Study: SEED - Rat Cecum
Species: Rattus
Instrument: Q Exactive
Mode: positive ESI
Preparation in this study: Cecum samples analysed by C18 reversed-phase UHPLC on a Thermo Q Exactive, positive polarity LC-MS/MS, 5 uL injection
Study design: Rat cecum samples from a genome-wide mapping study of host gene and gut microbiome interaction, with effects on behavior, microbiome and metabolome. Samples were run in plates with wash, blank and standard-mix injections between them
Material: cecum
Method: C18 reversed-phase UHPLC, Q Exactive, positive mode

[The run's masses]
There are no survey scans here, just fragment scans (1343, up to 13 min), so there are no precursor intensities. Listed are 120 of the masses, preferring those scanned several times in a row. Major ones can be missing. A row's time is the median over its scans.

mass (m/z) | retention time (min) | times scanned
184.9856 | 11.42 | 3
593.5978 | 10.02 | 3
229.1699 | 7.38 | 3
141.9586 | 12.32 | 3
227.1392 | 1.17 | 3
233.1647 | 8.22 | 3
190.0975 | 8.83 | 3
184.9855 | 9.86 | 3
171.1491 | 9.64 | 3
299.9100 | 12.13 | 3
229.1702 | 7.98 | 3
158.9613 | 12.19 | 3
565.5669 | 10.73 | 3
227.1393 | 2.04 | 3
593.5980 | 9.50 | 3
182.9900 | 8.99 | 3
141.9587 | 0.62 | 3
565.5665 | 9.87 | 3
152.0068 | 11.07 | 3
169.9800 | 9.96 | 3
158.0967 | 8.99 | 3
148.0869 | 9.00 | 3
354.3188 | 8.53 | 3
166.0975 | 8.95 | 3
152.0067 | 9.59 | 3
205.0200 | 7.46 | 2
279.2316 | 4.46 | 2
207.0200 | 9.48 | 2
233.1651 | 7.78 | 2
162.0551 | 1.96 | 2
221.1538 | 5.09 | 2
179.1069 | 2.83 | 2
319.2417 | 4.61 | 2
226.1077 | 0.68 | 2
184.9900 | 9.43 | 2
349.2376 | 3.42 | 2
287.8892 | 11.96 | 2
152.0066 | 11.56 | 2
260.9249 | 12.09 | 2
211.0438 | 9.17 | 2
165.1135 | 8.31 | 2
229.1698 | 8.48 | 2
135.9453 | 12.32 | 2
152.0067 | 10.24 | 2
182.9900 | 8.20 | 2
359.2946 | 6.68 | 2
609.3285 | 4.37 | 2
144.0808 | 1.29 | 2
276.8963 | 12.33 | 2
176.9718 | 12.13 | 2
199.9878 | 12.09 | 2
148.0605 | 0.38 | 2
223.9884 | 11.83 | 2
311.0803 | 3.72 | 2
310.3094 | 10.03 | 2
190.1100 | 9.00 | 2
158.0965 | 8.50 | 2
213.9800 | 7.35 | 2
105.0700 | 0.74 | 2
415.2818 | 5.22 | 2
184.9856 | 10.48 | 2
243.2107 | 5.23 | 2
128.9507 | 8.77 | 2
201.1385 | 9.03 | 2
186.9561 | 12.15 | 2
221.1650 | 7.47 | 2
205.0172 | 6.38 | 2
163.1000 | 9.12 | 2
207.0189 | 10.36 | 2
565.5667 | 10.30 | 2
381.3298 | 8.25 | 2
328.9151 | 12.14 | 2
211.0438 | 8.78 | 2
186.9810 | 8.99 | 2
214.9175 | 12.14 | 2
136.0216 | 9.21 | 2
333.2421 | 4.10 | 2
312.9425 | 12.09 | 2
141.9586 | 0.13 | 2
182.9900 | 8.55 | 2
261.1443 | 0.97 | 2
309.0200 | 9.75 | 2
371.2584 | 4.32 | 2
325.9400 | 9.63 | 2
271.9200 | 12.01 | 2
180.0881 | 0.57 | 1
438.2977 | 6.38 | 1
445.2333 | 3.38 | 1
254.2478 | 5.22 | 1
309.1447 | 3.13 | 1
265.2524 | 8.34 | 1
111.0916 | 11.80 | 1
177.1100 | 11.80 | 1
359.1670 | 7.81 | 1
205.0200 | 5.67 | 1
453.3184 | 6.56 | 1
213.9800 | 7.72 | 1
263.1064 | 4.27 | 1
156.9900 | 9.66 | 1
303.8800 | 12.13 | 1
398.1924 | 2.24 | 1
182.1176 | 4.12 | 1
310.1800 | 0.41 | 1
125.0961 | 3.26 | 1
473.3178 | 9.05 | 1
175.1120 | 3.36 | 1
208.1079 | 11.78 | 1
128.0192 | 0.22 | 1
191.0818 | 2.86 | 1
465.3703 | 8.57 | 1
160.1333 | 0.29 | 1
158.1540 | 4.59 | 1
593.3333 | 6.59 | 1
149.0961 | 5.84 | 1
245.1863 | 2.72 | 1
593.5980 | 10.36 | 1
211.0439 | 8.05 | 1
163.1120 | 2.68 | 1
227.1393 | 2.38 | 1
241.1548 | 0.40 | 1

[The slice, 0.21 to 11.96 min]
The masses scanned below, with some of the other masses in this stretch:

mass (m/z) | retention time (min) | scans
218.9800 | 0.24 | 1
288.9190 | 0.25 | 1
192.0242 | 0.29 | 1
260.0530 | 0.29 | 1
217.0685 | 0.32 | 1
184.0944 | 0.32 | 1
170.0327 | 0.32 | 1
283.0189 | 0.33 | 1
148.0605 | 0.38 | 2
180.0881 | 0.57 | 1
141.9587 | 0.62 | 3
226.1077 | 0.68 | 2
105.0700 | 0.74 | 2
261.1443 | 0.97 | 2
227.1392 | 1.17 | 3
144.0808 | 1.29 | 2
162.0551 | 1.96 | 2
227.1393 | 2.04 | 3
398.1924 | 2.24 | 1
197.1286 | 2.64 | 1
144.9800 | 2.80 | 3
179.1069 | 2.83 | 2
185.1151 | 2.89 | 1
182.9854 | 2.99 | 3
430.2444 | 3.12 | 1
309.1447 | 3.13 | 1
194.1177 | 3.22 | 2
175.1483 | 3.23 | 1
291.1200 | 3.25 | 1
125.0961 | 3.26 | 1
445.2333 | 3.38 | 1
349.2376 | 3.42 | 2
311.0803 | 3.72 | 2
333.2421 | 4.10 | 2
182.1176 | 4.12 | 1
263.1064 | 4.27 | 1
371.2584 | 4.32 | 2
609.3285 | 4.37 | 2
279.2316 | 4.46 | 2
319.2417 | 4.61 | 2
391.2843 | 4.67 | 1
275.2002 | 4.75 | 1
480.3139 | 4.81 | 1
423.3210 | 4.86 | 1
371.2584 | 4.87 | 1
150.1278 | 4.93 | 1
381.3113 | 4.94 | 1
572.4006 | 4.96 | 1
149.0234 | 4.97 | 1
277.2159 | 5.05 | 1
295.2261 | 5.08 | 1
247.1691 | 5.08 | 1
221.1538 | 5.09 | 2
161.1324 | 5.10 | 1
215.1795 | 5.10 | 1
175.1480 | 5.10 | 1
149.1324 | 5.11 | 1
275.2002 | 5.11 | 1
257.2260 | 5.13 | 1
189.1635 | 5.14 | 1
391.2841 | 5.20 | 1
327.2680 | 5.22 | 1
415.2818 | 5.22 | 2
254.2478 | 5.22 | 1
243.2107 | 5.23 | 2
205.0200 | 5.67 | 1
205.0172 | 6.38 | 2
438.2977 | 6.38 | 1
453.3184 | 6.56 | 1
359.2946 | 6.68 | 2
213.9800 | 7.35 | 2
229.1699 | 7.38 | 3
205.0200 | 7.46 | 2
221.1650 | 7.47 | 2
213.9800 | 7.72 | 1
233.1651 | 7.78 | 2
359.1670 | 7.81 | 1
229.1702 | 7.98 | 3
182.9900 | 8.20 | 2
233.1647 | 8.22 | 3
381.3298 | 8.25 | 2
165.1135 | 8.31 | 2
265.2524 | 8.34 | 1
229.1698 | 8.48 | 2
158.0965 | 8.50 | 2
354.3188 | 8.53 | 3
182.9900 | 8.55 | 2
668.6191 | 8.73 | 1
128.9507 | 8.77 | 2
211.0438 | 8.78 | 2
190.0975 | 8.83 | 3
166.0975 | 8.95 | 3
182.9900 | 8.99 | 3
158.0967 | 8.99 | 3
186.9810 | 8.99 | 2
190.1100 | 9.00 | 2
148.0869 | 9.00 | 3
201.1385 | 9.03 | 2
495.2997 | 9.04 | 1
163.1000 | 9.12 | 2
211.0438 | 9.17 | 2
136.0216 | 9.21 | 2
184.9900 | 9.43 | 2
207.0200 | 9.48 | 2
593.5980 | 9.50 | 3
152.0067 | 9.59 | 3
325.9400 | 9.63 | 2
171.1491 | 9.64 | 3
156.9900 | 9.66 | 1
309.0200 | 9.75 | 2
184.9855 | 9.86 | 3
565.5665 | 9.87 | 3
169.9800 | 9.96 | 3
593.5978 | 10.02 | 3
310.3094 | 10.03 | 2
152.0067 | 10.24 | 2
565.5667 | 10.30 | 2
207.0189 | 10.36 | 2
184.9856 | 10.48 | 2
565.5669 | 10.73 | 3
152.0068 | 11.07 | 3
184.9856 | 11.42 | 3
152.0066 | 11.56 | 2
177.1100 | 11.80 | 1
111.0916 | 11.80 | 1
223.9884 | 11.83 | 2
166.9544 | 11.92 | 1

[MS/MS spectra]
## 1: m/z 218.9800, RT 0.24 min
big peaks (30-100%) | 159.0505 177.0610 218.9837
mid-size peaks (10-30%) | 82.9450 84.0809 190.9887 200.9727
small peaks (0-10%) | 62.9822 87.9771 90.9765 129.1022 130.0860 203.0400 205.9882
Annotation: Likely inorganic or metal-containing ion. This scan alone may not settle the call.

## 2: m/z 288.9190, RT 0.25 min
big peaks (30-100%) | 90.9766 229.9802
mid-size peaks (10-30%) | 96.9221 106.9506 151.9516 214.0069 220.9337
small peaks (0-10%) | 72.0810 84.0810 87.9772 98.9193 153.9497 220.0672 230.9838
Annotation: Likely inorganic or metal-containing ion.

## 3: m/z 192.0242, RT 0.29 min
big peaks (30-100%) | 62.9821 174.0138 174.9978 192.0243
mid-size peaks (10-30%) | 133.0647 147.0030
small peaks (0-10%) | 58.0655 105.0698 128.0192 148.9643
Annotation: Mass differences fit NH3 to 174.9978, H2O to 174.0138, CH3NO to 147.0030, C5H7NO3 to 62.9821. Formula: undetermined. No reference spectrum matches.

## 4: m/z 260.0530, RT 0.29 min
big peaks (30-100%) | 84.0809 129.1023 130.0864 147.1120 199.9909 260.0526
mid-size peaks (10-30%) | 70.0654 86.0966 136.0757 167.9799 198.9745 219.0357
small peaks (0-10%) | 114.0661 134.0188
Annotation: Tentative composition C11H11NNaO5+. This ion alone may not settle the call.

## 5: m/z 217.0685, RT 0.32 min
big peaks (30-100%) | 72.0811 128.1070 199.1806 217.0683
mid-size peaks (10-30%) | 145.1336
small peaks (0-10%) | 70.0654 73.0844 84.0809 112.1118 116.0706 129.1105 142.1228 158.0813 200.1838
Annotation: Tentative composition C7H14NaO6+. This spectrum alone may not be enough to confirm it. Some main peaks are unassigned, so the spectrum may be mixed.

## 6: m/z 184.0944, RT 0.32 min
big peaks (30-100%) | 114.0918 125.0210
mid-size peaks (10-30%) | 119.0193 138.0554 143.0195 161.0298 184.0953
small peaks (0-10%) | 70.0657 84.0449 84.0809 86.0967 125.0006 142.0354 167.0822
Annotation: Tentatively Carnitine, C[N+](C)(C)CC(O)CC(=O)O (C7H15NO3, [M+Na]+).
Peak assignments:
- m/z 70.0657 C4H8N+
- m/z 84.0449 C4H6NO+
- m/z 84.0809 C5H10N+
- m/z 86.0967 C5H12N+
- m/z 114.0918 C6H12NO+
- m/z 125.0210 C4H6NaO3+
- m/z 184.0953 precursor
Possible structures for C7H16NO3 [M+Na]+ (probability):
- 0.67 Carnitine, C[N+](C)(C)CC(O)CC(=O)O
- 0.33 not listed

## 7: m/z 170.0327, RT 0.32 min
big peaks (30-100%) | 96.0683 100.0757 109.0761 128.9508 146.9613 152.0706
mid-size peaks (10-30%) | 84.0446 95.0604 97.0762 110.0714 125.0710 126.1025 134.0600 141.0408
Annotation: Likely inorganic or metal-containing ion. This scan alone may not settle the call.

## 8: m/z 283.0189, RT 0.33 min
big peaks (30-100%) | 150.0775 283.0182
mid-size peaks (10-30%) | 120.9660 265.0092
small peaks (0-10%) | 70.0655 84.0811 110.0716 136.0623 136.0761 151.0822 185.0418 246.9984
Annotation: Likely formula C6H13O9P ([M+Na]+, ion C6H13NaO9P+). Some main peaks are unassigned, so the spectrum may be mixed.

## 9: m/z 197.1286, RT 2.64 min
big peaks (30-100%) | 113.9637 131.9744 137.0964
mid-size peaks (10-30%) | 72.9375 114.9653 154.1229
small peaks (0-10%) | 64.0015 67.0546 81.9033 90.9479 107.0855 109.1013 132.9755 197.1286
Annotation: The ion is C10H17N2O2+. Some main peaks are unassigned, so the spectrum may be mixed.

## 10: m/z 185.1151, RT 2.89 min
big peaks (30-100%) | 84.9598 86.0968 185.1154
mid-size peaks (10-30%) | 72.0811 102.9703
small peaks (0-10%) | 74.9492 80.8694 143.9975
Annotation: Formula: undetermined. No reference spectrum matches.

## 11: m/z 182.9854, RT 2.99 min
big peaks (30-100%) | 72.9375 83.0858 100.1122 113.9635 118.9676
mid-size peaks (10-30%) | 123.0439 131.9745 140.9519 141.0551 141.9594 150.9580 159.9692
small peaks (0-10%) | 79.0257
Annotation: Likely inorganic or metal-containing ion.

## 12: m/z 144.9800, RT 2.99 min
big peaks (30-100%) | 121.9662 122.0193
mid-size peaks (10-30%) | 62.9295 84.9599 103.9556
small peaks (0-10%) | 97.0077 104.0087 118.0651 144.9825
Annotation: Likely inorganic or metal-containing ion.

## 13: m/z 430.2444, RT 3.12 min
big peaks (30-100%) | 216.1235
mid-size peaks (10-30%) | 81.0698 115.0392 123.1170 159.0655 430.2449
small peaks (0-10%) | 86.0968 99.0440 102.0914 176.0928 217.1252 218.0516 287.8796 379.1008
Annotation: Likely COC(=O)CCC(=O)OCCN1C(C)(C)CC(OC(=O)CCC(=O)OC)CC1(C)C (C21H35NO8, [M+H]+). Class: Carboxylic acids and derivatives.
Peak assignments:
- m/z 81.0698 C6H9+
- m/z 86.0968 C5H12N+
- m/z 102.0914 C5H12NO+
- m/z 115.0392 C5H7O3+ (piece *C(=O)CCC(=O)OC)
- m/z 123.1170 C9H15+
- m/z 159.0655 C7H11O4+ (piece *CCOC(=O)CCC(=O)OC)
- m/z 216.1235 C10H18NO4+
- m/z 430.2449 precursor
Possible structures for C21H35NO8 [M+H]+ (probability):
- 0.77 COC(=O)CCC(=O)OCCN1C(C)(C)CC(OC(=O)CCC(=O)OC)CC1(C)C
- 0.23 not listed

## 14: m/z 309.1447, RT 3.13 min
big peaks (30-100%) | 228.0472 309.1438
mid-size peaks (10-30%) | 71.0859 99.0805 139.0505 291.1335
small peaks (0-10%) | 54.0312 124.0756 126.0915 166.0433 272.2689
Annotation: Likely formula C15H20N2O5 ([M+H]+, ion C15H21N2O5+). This scan alone may not settle the call.
Peak assignments:
- m/z 71.0859 C5H11+
- m/z 99.0805 C6H11O+
- m/z 124.0756 C7H10NO+
- m/z 126.0915 C7H12NO+
- m/z 139.0505 C6H7N2O2+
- m/z 291.1335 C15H19N2O4+
- m/z 309.1438 precursor

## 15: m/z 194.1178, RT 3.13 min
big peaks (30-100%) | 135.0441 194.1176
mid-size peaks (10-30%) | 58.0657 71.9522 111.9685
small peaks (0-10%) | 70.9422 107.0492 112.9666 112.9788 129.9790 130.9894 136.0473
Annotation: Likely formula C11H16NO2 ([M]+, ion C11H16NO2+).
Peak assignments:
- m/z 58.0657 C3H8N+
- m/z 107.0492 C7H7O+
- m/z 135.0441 C8H7O2+
- m/z 194.1176 precursor
Possible structures for C11H16NO2 [M]+ (probability):
- 0.48 (4-carboxyphenyl)methyl-trimethylazanium, C[N+](C)(C)Cc1ccc(C(=O)O)cc1
- 0.03 (3-carboxyphenyl)methyl-trimethylazanium, C[N+](C)(C)Cc1cccc(C(=O)O)c1
- 0.49 not listed

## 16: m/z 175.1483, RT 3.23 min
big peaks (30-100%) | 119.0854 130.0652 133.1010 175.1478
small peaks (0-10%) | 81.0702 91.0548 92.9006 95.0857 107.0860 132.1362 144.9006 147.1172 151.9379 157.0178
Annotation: The ion is C13H19+. This scan alone may not settle the call.

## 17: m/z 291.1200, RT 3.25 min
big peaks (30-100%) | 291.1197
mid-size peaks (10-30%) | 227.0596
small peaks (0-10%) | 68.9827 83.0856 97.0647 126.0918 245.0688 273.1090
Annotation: Tentative composition C14H20NaO5+. This scan alone may not settle the call.

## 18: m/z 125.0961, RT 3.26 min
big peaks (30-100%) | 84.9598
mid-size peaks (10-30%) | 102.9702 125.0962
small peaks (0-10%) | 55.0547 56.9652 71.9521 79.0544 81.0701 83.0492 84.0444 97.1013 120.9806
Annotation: Tentative composition C8H13O+. This scan alone may not settle the call. Some main peaks are unassigned, so the spectrum may be mixed.

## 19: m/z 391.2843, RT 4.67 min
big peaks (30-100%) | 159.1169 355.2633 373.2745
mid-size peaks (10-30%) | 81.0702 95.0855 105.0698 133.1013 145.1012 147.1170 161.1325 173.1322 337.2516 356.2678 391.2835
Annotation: Likely formula C24H38O4 ([M+H]+, ion C24H39O4+). Class: Steroids and steroid derivatives.
Peak assignments:
- m/z 81.0702 C6H9+
- m/z 95.0855 C7H11+
- m/z 105.0698 C8H9+
- m/z 133.1013 C10H13+
- m/z 145.1012 C11H13+
- m/z 147.1170 C11H15+
- m/z 159.1169 C12H15+
- m/z 161.1325 C12H17+
- m/z 173.1322 C13H17+
- m/z 337.2516 C24H33O+
- m/z 355.2633 C24H35O2+
- m/z 373.2745 C24H37O3+
- m/z 391.2835 precursor
Possible structures for C24H38O4 [M+H]+ (probability):
- 0.09 CC(CCC(=O)O)C1CCC2C3CC(=O)C4CC(O)CCC4(C)C3CCC12C
- 0.05 3beta,7beta-Dihydroxychol-5-en-24-oic Acid, CC(CCC(=O)O)C1CCC2C3C(O)C=C4CC(O)CCC4(C)C3CCC12C
- 0.86 not listed

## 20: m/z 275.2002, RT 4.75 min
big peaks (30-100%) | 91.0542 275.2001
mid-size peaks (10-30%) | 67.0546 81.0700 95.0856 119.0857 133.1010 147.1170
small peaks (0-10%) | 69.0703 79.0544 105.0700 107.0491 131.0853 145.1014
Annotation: The ion is C18H27O2+.
Peak assignments:
- m/z 67.0546 C5H7+
- m/z 69.0703 C5H9+
- m/z 79.0544 C6H7+
- m/z 81.0700 C6H9+
- m/z 91.0542 C7H7+
- m/z 95.0856 C7H11+
- m/z 105.0700 C8H9+
- m/z 107.0491 C7H7O+
- m/z 119.0857 C9H11+
- m/z 131.0853 C10H11+
- m/z 133.1010 C10H13+
- m/z 145.1014 C11H13+
- m/z 147.1170 C11H15+
- m/z 275.2001 precursor

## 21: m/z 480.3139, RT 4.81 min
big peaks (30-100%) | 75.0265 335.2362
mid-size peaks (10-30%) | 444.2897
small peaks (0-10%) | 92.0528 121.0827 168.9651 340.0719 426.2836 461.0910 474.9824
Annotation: The ion is C27H46NO4S+.
Peak assignments:
- m/z 75.0265 C3H7S+
- m/z 92.0528 C3H10NS+
- m/z 335.2362 C24H31O+
- m/z 426.2836 C27H40NOS+

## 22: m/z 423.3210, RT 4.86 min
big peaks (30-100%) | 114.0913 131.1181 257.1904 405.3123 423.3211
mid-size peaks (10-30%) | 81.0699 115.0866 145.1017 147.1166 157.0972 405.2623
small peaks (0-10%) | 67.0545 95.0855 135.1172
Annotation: Likely formula C24H42N2O4 ([M+H]+, ion C24H43N2O4+).
Peak assignments:
- m/z 67.0545 C5H7+
- m/z 81.0699 C6H9+
- m/z 95.0855 C7H11+
- m/z 114.0913 C6H12NO+
- m/z 115.0866 C5H11N2O+
- m/z 131.1181 C6H15N2O+
- m/z 135.1172 C10H15+
- m/z 145.1017 C11H13+
- m/z 147.1166 C11H15+
- m/z 157.0972 C7H13N2O2+
- m/z 405.3123 C24H41N2O3+
- m/z 423.3211 precursor

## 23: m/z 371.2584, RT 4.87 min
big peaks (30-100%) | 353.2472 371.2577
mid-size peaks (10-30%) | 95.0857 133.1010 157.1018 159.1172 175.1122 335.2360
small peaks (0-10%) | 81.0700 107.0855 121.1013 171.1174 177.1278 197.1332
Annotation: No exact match. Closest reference: ChenoDeoxyCholic acid, CC(CCC(=O)O)C1CCC2C3C(O)CC4CC(O)CCC4(C)C3CCC12C ([M+H-H2O]+ 375.2894), shifted by -4.0313 (-H4). Ion formula C24H35O3+. Treat the relationship as a lead only.
Peak assignments:
- m/z 81.0700 C6H9+
- m/z 95.0857 C7H11+
- m/z 107.0855 C8H11+
- m/z 121.1013 C9H13+
- m/z 133.1010 C10H13+
- m/z 157.1018 C12H13+
- m/z 159.1172 C12H15+
- m/z 171.1174 C13H15+
- m/z 175.1122 C12H15O+
- m/z 177.1278 C12H17O+
- m/z 197.1332 C15H17+
- m/z 335.2360 C24H31O+
- m/z 353.2472 C24H33O2+
- m/z 371.2577 precursor

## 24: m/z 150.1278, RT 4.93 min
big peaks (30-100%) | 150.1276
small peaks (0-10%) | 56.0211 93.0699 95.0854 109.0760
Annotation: The ion is C10H16N+.
Peak assignments:
- m/z 93.0699 C7H9+
- m/z 95.0854 C7H11+
- m/z 150.1276 precursor

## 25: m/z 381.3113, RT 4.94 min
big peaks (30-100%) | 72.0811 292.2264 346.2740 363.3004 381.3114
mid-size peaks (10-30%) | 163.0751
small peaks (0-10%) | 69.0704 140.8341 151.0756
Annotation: Likely formula C22H40N2O3 ([M+H]+, ion C22H41N2O3+).
Peak assignments:
- m/z 69.0704 C5H9+
- m/z 72.0811 C4H10N+
- m/z 151.0756 C9H11O2+
- m/z 163.0751 C10H11O2+
- m/z 292.2264 C18H30NO2+
- m/z 346.2740 C22H36NO2+
- m/z 363.3004 C22H39N2O2+
- m/z 381.3114 precursor

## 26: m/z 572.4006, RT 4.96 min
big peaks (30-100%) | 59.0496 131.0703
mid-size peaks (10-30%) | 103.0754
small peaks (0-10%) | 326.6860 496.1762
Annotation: Likely formula C27H54O11 ([M+NH4]+, ion C27H58NO11+).
Peak assignments:
- m/z 59.0496 C3H7O+
- m/z 103.0754 C5H11O2+
- m/z 131.0703 C6H11O3+
Possible structures for C27H54O11 [M+NH4]+ (probability):
- 0.10 CC(O)COC(C)COC(C)COC(C)COC(C)COC(C)COC(C)COC(C)COC(C)C(=O)O (in silico)
- 0.08 CC(O)COC(C)COC(C)COC(C)C(=O)OC(C)COC(C)COC(C)COC(C)COC(C)CO
- 0.07 CC(O)COC(C)COC(C)COC(C)COC(C)COC(C)COC(C)COC(C)COCCC(=O)O
- 0.75 not listed

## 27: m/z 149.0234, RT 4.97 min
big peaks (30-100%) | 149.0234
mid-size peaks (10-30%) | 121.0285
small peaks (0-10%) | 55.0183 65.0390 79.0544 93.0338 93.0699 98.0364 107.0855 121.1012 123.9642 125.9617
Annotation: The ion is C8H5O3+.
Peak assignments:
- m/z 65.0390 C5H5+
- m/z 93.0338 C6H5O+
- m/z 121.0285 C7H5O2+
- m/z 149.0234 precursor

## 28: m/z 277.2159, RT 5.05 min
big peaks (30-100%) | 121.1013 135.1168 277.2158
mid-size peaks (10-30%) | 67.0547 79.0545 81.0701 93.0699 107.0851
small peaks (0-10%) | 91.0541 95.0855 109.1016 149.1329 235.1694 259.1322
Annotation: The ion is C18H29O2+.
Peak assignments:
- m/z 67.0547 C5H7+
- m/z 79.0545 C6H7+
- m/z 81.0701 C6H9+
- m/z 91.0541 C7H7+
- m/z 93.0699 C7H9+
- m/z 95.0855 C7H11+
- m/z 107.0851 C8H11+
- m/z 109.1016 C8H13+
- m/z 121.1013 C9H13+
- m/z 135.1168 C10H15+
- m/z 149.1329 C11H17+
- m/z 235.1694 C15H23O2+
- m/z 277.2158 precursor

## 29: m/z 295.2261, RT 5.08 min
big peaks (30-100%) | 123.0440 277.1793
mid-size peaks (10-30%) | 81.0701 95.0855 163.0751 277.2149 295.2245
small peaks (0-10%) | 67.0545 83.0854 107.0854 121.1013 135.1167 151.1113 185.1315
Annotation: The ion is C18H31O3+.
Peak assignments:
- m/z 67.0545 C5H7+
- m/z 81.0701 C6H9+
- m/z 95.0855 C7H11+
- m/z 123.0440 C7H7O2+
- m/z 295.2245 precursor

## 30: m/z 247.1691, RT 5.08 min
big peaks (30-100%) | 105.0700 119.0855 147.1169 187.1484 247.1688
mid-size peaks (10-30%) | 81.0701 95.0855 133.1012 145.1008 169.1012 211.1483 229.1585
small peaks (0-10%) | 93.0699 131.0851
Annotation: The ion is C16H23O2+.
Peak assignments:
- m/z 81.0701 C6H9+
- m/z 93.0699 C7H9+
- m/z 95.0855 C7H11+
- m/z 105.0700 C8H9+
- m/z 119.0855 C9H11+
- m/z 131.0851 C10H11+
- m/z 133.1012 C10H13+
- m/z 145.1008 C11H13+
- m/z 147.1169 C11H15+
- m/z 169.1012 C13H13+
- m/z 187.1484 C14H19+
- m/z 211.1483 C16H19+
- m/z 229.1585 C16H21O+
- m/z 247.1688 precursor

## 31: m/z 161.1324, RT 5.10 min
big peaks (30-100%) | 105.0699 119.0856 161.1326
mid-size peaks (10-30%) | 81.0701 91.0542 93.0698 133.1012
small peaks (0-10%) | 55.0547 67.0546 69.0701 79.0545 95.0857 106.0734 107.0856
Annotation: The ion is C12H17+.
Peak assignments:
- m/z 55.0547 C4H7+
- m/z 67.0546 C5H7+
- m/z 69.0701 C5H9+
- m/z 79.0545 C6H7+
- m/z 81.0701 C6H9+
- m/z 91.0542 C7H7+
- m/z 93.0698 C7H9+
- m/z 95.0857 C7H11+
- m/z 105.0699 C8H9+
- m/z 107.0856 C8H11+
- m/z 119.0856 C9H11+
- m/z 133.1012 C10H13+
- m/z 161.1326 precursor

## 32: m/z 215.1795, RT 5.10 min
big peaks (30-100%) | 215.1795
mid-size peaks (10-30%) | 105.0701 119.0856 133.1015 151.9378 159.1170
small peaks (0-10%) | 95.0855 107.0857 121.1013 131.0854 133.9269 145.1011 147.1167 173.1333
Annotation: The ion is C16H23+.
Peak assignments:
- m/z 95.0855 C7H11+
- m/z 105.0701 C8H9+
- m/z 107.0857 C8H11+
- m/z 119.0856 C9H11+
- m/z 121.1013 C9H13+
- m/z 131.0854 C10H11+
- m/z 133.1015 C10H13+
- m/z 145.1011 C11H13+
- m/z 147.1167 C11H15+
- m/z 159.1170 C12H15+
- m/z 173.1333 C13H17+
- m/z 215.1795 precursor

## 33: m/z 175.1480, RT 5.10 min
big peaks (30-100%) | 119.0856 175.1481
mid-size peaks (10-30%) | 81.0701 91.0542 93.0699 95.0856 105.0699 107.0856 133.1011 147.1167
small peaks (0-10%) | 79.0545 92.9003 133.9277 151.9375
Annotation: The ion is C13H19+.
Peak assignments:
- m/z 79.0545 C6H7+
- m/z 81.0701 C6H9+
- m/z 91.0542 C7H7+
- m/z 93.0699 C7H9+
- m/z 95.0856 C7H11+
- m/z 105.0699 C8H9+
- m/z 107.0856 C8H11+
- m/z 119.0856 C9H11+
- m/z 133.1011 C10H13+
- m/z 147.1167 C11H15+
- m/z 175.1481 precursor

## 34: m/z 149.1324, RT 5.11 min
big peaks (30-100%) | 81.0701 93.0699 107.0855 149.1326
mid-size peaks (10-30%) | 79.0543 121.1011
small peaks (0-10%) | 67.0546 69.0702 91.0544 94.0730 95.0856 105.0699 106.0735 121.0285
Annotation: The ion is C11H17+.
Peak assignments:
- m/z 67.0546 C5H7+
- m/z 69.0702 C5H9+
- m/z 79.0543 C6H7+
- m/z 81.0701 C6H9+
- m/z 91.0544 C7H7+
- m/z 93.0699 C7H9+
- m/z 95.0856 C7H11+
- m/z 105.0699 C8H9+
- m/z 107.0855 C8H11+
- m/z 121.1011 C9H13+
- m/z 149.1326 precursor

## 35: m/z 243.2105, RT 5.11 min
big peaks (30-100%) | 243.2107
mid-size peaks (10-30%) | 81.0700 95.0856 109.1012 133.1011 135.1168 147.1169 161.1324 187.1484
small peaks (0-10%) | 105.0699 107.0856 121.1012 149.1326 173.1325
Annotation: The ion is C18H27+.
Peak assignments:
- m/z 81.0700 C6H9+
- m/z 95.0856 C7H11+
- m/z 105.0699 C8H9+
- m/z 107.0856 C8H11+
- m/z 109.1012 C8H13+
- m/z 121.1012 C9H13+
- m/z 133.1011 C10H13+
- m/z 135.1168 C10H15+
- m/z 147.1169 C11H15+
- m/z 149.1326 C11H17+
- m/z 161.1324 C12H17+
- m/z 173.1325 C13H17+
- m/z 187.1484 C14H19+
- m/z 243.2107 precursor

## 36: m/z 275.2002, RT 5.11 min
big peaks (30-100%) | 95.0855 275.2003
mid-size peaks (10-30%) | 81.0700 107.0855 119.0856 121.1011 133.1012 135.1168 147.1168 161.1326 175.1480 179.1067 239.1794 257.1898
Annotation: The ion is C18H27O2+.
Peak assignments:
- m/z 81.0700 C6H9+
- m/z 95.0855 C7H11+
- m/z 107.0855 C8H11+
- m/z 119.0856 C9H11+
- m/z 121.1011 C9H13+
- m/z 133.1012 C10H13+
- m/z 135.1168 C10H15+
- m/z 147.1168 C11H15+
- m/z 161.1326 C12H17+
- m/z 175.1480 C13H19+
- m/z 179.1067 C11H15O2+
- m/z 239.1794 C18H23+
- m/z 257.1898 C18H25O+
- m/z 275.2003 precursor

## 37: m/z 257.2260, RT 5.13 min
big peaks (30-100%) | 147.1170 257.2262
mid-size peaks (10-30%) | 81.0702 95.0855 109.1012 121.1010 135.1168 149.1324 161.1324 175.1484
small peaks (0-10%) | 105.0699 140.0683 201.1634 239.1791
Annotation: The ion is C19H29+.
Peak assignments:
- m/z 81.0702 C6H9+
- m/z 95.0855 C7H11+
- m/z 105.0699 C8H9+
- m/z 109.1012 C8H13+
- m/z 121.1010 C9H13+
- m/z 135.1168 C10H15+
- m/z 147.1170 C11H15+
- m/z 149.1324 C11H17+
- m/z 161.1324 C12H17+
- m/z 175.1484 C13H19+
- m/z 201.1634 C15H21+
- m/z 257.2262 precursor
Possible structures (probability):
- 0.14 Androstane-3,17-diol, CC12CCC3C(CCC4CC(O)CCC43C)C1CCC2O as [M+H-2H2O]+
- 0.09 CC12CCCC1C1CC=C3CC(O)CCC3(C)C1CC2 as [M+H-H2O]+
- 0.09 CC12CCCC=C1CCC1C2CCC2(C)C(O)CCC12 as [M+H-H2O]+
- 0.68 not listed

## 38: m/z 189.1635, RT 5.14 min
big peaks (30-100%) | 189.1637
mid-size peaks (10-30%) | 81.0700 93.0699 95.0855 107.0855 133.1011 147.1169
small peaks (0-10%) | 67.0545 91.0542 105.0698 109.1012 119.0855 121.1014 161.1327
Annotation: The ion is C14H21+.
Peak assignments:
- m/z 67.0545 C5H7+
- m/z 81.0700 C6H9+
- m/z 91.0542 C7H7+
- m/z 93.0699 C7H9+
- m/z 95.0855 C7H11+
- m/z 105.0698 C8H9+
- m/z 107.0855 C8H11+
- m/z 109.1012 C8H13+
- m/z 119.0855 C9H11+
- m/z 121.1014 C9H13+
- m/z 133.1011 C10H13+
- m/z 147.1169 C11H15+
- m/z 161.1327 C12H17+
- m/z 189.1637 precursor

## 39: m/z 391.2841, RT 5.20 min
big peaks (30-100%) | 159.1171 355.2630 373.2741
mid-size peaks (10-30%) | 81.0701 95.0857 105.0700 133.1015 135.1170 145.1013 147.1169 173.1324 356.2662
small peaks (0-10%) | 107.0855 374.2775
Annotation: The ion is C24H39O4+.
Peak assignments:
- m/z 81.0701 C6H9+
- m/z 95.0857 C7H11+
- m/z 105.0700 C8H9+
- m/z 107.0855 C8H11+
- m/z 133.1015 C10H13+
- m/z 135.1170 C10H15+
- m/z 145.1013 C11H13+
- m/z 147.1169 C11H15+
- m/z 159.1171 C12H15+
- m/z 173.1324 C13H17+
- m/z 355.2630 C24H35O2+
- m/z 373.2741 C24H37O3+

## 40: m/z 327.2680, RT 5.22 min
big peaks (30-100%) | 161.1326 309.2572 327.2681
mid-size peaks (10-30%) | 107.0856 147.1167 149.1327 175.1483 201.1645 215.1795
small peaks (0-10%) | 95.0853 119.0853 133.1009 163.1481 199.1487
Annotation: The ion is C23H35O+.
Peak assignments:
- m/z 95.0853 C7H11+
- m/z 107.0856 C8H11+
- m/z 119.0853 C9H11+
- m/z 133.1009 C10H13+
- m/z 147.1167 C11H15+
- m/z 149.1327 C11H17+
- m/z 161.1326 C12H17+
- m/z 163.1481 C12H19+
- m/z 175.1483 C13H19+
- m/z 199.1487 C15H19+
- m/z 201.1645 C15H21+
- m/z 215.1795 C16H23+
- m/z 309.2572 C23H33+
- m/z 327.2681 precursor
Possible structures for C23H34O [M+H]+ (probability):
- 0.07 C=C1C=CCC23CCC4C(CCC5CC(O)CCC54C)C2CCC13
- 0.06 C#CC(C)C1CCC2C3CC=C4CC(O)CCC4(C)C3CCC12C
- 0.03 CC1CC(O)CC2CCC3=C4CCC5CCCCC5C4=CCC3C12
- 0.84 not listed

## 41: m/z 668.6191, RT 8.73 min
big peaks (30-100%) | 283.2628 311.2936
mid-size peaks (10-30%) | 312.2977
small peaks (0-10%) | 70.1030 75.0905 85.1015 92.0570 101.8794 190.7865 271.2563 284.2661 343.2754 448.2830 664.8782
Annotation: Candidate ion formulas, none certain: C41H82NO5+, score 0.89. The first would be C41H78O5 as [M+NH4]+. Under C41H82NO5+: assigned product ions: 311.2936 C20H39O2+, 283.2628 C18H35O2+, 85.1015 C6H13+. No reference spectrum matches.

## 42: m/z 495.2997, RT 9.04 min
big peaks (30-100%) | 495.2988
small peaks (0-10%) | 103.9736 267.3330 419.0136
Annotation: The ion is C29H45NaO3P+. This ion alone may not settle the call.

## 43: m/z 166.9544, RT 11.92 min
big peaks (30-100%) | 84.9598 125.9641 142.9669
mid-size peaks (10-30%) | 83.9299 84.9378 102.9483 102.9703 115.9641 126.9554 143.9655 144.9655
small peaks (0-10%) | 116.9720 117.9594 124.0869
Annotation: Likely inorganic or metal-containing ion.

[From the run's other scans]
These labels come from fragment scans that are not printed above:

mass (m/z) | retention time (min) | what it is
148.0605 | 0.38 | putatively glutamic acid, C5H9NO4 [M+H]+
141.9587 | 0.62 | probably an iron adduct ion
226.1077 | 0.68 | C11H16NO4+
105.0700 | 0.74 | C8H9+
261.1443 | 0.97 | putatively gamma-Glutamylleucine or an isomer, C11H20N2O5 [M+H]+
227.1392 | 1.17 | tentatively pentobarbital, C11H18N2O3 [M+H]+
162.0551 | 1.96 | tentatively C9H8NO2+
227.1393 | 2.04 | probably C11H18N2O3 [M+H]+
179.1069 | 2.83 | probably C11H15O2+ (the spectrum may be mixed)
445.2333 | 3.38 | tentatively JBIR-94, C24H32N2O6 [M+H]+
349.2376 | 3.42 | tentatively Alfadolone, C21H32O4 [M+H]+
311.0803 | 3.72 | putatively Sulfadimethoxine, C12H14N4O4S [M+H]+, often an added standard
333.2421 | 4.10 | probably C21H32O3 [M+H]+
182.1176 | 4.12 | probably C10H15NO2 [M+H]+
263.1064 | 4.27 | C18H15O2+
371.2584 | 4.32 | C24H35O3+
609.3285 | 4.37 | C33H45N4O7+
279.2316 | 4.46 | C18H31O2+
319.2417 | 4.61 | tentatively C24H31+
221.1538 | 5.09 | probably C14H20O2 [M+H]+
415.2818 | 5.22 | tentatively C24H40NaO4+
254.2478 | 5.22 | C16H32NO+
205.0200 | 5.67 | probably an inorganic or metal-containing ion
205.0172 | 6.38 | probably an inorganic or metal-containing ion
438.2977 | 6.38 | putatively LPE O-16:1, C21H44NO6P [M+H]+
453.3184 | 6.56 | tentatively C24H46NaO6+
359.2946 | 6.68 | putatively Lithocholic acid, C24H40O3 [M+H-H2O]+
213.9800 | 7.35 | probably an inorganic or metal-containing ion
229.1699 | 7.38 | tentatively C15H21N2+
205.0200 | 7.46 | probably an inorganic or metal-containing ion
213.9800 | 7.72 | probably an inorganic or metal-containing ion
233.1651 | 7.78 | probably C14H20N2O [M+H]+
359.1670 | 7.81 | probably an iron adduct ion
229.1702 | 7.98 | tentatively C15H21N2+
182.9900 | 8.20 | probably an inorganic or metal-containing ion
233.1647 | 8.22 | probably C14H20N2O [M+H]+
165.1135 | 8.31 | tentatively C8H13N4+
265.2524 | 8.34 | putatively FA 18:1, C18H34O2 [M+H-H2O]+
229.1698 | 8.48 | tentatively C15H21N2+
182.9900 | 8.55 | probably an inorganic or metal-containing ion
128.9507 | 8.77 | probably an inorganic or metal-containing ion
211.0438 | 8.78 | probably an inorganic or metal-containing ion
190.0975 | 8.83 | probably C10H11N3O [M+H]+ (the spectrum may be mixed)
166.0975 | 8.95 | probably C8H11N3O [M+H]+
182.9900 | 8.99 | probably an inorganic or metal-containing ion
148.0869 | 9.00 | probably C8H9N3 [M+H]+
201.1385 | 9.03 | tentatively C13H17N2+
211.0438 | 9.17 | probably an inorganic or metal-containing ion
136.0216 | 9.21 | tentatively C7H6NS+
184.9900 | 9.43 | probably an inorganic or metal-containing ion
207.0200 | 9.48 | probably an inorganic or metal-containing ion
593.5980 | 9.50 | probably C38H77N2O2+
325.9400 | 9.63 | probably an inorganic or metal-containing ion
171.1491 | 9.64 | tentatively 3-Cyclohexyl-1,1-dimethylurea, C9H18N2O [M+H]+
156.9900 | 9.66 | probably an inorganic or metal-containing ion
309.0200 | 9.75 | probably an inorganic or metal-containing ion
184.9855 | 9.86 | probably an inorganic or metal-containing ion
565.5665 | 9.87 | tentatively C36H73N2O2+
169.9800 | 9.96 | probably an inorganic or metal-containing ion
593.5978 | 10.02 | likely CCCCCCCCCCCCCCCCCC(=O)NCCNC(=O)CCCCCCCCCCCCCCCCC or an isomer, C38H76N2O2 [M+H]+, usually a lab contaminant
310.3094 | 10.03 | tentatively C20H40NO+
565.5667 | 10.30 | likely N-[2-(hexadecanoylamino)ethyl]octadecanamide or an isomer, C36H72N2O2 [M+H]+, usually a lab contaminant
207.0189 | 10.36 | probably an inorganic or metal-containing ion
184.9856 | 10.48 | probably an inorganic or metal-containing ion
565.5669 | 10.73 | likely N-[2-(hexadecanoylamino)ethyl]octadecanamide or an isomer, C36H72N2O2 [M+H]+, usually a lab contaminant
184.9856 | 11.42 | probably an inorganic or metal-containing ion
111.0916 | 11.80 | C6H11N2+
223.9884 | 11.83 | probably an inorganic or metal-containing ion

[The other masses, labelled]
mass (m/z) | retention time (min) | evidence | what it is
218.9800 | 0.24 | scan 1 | probably an inorganic or metal-containing ion
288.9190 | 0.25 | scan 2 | probably an inorganic or metal-containing ion
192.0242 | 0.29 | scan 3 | unknown
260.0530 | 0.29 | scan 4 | tentatively C11H11NNaO5+
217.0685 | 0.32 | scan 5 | tentatively C7H14NaO6+ (the spectrum may be mixed)
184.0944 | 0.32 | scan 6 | tentatively Carnitine, C7H15NO3 [M+Na]+
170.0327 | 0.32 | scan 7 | probably an inorganic or metal-containing ion
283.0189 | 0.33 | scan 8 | probably C6H13O9P [M+Na]+ (the spectrum may be mixed)
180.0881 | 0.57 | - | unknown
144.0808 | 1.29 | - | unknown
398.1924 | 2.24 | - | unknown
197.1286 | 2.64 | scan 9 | probably C10H17N2O2+ (the spectrum may be mixed)
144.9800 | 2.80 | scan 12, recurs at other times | probably an inorganic or metal-containing ion (perhaps background, or a peak's tail)
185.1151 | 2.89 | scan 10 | unknown
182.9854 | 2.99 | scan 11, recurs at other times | probably an inorganic or metal-containing ion (perhaps background, or a peak's tail)
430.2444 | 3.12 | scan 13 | likely COC(=O)CCC(=O)OCCN1C(C)(C)CC(OC(=O)CCC(=O)OC)CC1(C)C, C21H35NO8 [M+H]+, usually a lab contaminant
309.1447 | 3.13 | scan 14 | probably C15H20N2O5 [M+H]+
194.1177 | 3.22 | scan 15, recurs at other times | probably C11H16NO2 [M]+ (perhaps background, or a peak's tail)
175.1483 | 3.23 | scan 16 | probably C13H19+
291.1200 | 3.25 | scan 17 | tentatively C14H20NaO5+
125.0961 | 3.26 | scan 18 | tentatively C8H13O+ (the spectrum may be mixed)
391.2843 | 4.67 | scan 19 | probably C24H38O4 [M+H]+
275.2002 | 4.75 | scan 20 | C18H27O2+
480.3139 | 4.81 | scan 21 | C27H46NO4S+
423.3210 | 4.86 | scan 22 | probably C24H42N2O4 [M+H]+
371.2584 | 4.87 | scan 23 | C24H35O3+
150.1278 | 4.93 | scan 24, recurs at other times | C10H16N+ (perhaps background, or a peak's tail)
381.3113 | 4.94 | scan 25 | probably C22H40N2O3 [M+H]+
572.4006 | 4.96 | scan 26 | probably C27H54O11 [M+NH4]+
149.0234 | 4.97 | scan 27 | C8H5O3+
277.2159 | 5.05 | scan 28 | C18H29O2+
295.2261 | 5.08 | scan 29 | C18H31O3+
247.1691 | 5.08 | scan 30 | C16H23O2+
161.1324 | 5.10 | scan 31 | C12H17+
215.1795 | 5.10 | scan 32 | C16H23+
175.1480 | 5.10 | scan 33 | C13H19+
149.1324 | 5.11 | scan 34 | C11H17+
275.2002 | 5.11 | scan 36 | C18H27O2+
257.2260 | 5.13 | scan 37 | C19H29+
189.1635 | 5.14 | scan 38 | C14H21+
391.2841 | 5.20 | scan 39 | C24H39O4+
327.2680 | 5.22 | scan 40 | C23H35O+
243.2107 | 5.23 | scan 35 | C18H27+
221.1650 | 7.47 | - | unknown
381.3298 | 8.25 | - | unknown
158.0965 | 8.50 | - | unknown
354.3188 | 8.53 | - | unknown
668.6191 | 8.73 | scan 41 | unknown
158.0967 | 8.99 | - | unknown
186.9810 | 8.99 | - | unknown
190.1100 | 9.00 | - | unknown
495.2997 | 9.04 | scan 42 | probably C29H45NaO3P+
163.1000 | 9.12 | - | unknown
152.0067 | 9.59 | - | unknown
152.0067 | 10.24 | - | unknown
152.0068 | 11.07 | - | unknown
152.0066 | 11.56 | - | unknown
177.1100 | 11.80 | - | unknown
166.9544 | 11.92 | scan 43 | probably an inorganic or metal-containing ion